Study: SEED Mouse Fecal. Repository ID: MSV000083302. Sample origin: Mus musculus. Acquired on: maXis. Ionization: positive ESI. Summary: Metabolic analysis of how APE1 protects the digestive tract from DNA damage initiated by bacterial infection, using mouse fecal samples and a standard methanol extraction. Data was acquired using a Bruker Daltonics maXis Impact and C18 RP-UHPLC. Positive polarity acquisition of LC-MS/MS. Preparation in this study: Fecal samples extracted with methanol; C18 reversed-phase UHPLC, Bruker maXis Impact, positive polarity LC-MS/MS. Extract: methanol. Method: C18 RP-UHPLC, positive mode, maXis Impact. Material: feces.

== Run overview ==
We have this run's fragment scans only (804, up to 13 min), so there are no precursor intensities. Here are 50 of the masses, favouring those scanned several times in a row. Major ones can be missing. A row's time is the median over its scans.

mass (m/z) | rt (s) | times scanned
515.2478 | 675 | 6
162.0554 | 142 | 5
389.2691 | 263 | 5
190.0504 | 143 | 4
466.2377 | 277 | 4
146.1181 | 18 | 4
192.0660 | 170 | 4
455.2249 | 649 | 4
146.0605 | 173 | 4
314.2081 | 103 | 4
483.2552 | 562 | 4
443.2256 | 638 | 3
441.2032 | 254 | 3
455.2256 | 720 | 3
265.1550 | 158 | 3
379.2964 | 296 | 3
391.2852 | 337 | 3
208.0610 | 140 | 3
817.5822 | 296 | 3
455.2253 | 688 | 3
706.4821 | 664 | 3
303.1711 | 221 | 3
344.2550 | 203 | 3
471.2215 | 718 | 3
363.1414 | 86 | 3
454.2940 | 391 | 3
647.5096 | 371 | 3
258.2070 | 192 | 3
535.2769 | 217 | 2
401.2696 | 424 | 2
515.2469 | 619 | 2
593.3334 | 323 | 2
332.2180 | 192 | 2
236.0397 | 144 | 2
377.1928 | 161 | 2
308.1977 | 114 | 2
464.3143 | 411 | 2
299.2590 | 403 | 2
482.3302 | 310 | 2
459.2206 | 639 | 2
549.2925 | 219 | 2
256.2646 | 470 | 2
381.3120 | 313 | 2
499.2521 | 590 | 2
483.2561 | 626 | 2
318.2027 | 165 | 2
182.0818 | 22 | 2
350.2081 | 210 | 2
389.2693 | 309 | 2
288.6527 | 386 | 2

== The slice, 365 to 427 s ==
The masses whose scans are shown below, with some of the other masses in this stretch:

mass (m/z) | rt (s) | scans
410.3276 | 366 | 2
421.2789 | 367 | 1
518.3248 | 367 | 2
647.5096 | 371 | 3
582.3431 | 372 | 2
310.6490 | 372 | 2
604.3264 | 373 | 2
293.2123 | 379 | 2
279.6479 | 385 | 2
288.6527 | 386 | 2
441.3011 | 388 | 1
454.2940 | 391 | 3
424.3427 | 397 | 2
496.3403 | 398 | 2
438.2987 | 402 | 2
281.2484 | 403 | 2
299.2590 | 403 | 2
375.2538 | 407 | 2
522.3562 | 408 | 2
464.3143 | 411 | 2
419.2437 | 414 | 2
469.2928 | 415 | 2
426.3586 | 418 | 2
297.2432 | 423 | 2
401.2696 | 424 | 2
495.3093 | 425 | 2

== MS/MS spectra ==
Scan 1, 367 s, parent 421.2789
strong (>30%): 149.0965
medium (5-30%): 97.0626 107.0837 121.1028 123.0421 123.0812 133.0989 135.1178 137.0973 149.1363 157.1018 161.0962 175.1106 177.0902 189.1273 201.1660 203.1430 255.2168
Small ions: 157.1018 C12H13+, 137.0973 C9H13O+, 135.1178 C10H15+, 123.0812 C8H11O+. Formula: undetermined. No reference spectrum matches.

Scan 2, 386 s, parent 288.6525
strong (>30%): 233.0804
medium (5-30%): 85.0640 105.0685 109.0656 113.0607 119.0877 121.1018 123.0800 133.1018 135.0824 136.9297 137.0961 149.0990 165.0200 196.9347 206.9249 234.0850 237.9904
Formula: undetermined. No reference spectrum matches.

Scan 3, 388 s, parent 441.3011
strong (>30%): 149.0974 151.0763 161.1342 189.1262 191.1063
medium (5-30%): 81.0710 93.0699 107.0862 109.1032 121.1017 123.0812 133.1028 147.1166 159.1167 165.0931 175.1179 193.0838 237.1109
Tentative composition C28H41O4+.
Fragment ions:
81.0710 = C6H9+
93.0699 = C7H9+
107.0862 = C8H11+
121.1017 = C9H13+
123.0812 = C8H11O+
147.1166 = C11H15+
149.0974 = C10H13O+
151.0763 = C9H11O2+
159.1167 = C12H15+
Chance of each structure for C28H40O4 [M+H]+:
13'-carboxy-gamma-tocotrienol, CC(=CCCC(C)=CCCC1(C)CCc2cc(O)c(C)c(C)c2O1)CCC=C(C)C(=O)O: 20%
COc1cc(C)c(O)c(CC=C(C)CC(=O)C=C(C)CCCC(C)C(=O)CC=C(C)C)c1: 7%
COc1cc(C)c(O)c(CC=C(C)CC(O)C=C(C)CCC=C(C)C(=O)CC=C(C)C)c1: 5%
COc1c(C)cc(O)cc1CC=C(C)CC(=O)CC1(C)CCCC1(C)C(=O)CC=C(C)C: 4%
something else: 64%

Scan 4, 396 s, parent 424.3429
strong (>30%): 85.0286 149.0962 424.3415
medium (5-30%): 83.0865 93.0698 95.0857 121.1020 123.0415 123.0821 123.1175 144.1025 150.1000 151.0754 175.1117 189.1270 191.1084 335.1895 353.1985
Composition C25H46NO4+; not identified further. Class: Fatty Acyls. A better scan would help confirm this.
Fragment ions:
83.0865 = C6H11+
85.0286 = C4H5O2+
93.0698 = C7H9+
95.0857 = C7H11+
121.1020 = C9H13+
123.1175 = C9H15+
144.1025 = C7H14NO2+
149.0962 = C10H13O+
151.0754 = C9H11O2+
175.1117 = C12H15O+
424.3415 = C25H46NO4+ (precursor)

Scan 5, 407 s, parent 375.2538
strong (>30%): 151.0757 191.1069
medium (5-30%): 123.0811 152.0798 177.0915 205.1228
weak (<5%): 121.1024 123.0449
[M+H]+ of C23H34O4; best candidate, uncertain: CC(=CCCC1(C)CCc2cc(O)c(C)c(C)c2O1)CCCC(C)C(=O)O.
Fragment ions:
121.1024 = C9H13+
123.0449 = C7H7O2+
123.0811 = C8H11O+
151.0757 = C9H11O2+
177.0915 = C11H13O2+
191.1069 = C12H15O2+
205.1228 = C13H17O2+
Chance of each structure for C23H34O4 [M+H]+:
CC(=CCCC1(C)CCc2cc(O)c(C)c(C)c2O1)CCCC(C)C(=O)O: 59%
something else: 41%

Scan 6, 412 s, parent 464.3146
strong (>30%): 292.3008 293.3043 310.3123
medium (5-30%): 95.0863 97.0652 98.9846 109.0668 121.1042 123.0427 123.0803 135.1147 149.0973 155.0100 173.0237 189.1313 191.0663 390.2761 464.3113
Tentatively the lipid LPE O-18:2 (C23H46NO6P, [M+H]+).
Fragment ions:
95.0863 = C7H11+
97.0652 = C6H9O+
98.9846 = H4O4P+
123.0803 = C8H11O+
149.0973 = C10H13O+
155.0100 = C3H8O5P+
292.3008 = C20H38N+
310.3123 = C20H40NO+
464.3113 = C23H47NO6P+ (precursor)

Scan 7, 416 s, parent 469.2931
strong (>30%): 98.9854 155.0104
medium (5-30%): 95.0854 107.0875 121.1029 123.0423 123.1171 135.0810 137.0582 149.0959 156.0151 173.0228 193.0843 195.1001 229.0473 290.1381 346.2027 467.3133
Tentatively the lipid LPG O-16:1 (C22H45O8P, [M+H]+).
Fragment ions:
95.0854 = C7H11+
98.9854 = H4O4P+
123.1171 = C9H15+
135.0810 = C9H11O+
149.0959 = C10H13O+
155.0104 = C3H8O5P+
229.0473 = C6H14O7P+

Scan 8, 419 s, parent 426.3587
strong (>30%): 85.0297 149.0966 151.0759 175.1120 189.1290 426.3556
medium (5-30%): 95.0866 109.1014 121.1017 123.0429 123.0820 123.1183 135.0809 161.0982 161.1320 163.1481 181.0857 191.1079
Tentative composition C25H48NO4+.
Fragment ions:
85.0297 = C4H5O2+
95.0866 = C7H11+
109.1014 = C8H13+
121.1017 = C9H13+
135.0809 = C9H11O+
149.0966 = C10H13O+
151.0759 = C9H11O2+
163.1481 = C12H19+
175.1120 = C12H15O+
181.0857 = C10H13O3+
189.1290 = C13H17O+
191.1079 = C12H15O2+
426.3556 = C25H48NO4+ (precursor)

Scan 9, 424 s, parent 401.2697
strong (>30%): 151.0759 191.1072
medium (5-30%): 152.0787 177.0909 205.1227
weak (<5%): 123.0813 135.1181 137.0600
[M+H]+ of C25H36O4; best candidate, uncertain: 11'-carboxy-gamma-tocotrienol, CC(=CCCC1(C)CCc2cc(O)c(C)c(C)c2O1)CCC=C(C)CCC(=O)O.
Fragment ions:
123.0813 = C8H11O+
135.1181 = C10H15+
137.0600 = C8H9O2+
151.0759 = C9H11O2+
177.0909 = C11H13O2+
191.1072 = C12H15O2+
205.1227 = C13H17O2+
Chance of each structure for C25H36O4 [M+H]+:
11'-carboxy-gamma-tocotrienol, CC(=CCCC1(C)CCc2cc(O)c(C)c(C)c2O1)CCC=C(C)CCC(=O)O: 57%
something else: 43%

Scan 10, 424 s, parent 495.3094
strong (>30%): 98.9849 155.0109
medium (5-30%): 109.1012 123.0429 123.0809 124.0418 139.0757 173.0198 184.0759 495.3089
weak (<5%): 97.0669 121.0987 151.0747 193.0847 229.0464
Ion C24H48O8P+, likely [M+H]+ of C24H47O8P; structure open. A better scan would help confirm this.
Fragment ions:
98.9849 = H4O4P+
109.1012 = C8H13+
123.0809 = C8H11O+
139.0757 = C8H11O2+
155.0109 = C3H8O5P+
495.3089 = C24H48O8P+ (precursor)

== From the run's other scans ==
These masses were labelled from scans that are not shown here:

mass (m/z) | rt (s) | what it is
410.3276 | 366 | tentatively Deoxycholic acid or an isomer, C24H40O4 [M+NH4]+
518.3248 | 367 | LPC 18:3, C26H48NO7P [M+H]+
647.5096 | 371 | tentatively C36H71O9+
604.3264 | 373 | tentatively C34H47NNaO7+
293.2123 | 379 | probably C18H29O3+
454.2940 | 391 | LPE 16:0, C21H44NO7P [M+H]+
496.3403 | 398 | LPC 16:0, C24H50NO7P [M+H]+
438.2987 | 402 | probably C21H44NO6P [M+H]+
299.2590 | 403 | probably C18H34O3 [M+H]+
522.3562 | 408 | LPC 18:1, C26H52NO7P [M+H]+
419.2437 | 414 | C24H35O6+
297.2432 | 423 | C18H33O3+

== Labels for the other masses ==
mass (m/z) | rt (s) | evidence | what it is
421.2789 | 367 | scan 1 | unknown
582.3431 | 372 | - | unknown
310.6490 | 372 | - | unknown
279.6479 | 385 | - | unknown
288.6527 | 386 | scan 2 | unknown
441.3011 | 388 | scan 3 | tentatively C28H41O4+
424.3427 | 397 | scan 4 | probably C25H46NO4+
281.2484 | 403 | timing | probably [M+H-H2O]+ of the molecule that gives 299.2590 (C18H34O3)
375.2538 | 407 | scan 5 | tentatively CC(=CCCC1(C)CCc2cc(O)c(C)c(C)c2O1)CCCC(C)C(=O)O, C23H34O4 [M+H]+
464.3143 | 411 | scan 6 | tentatively LPE O-18:2, C23H46NO6P [M+H]+
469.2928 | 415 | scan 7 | tentatively LPG O-16:1, C22H45O8P [M+H]+
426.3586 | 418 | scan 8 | tentatively C25H48NO4+
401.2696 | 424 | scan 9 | tentatively 11'-carboxy-gamma-tocotrienol, C25H36O4 [M+H]+
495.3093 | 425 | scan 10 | probably C24H47O8P [M+H]+

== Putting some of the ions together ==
- At 403 s, 2 masses probably come from one molecule, C18H34O3: 299.2590 [M+H]+ and 281.2484 [M+H-H2O]+.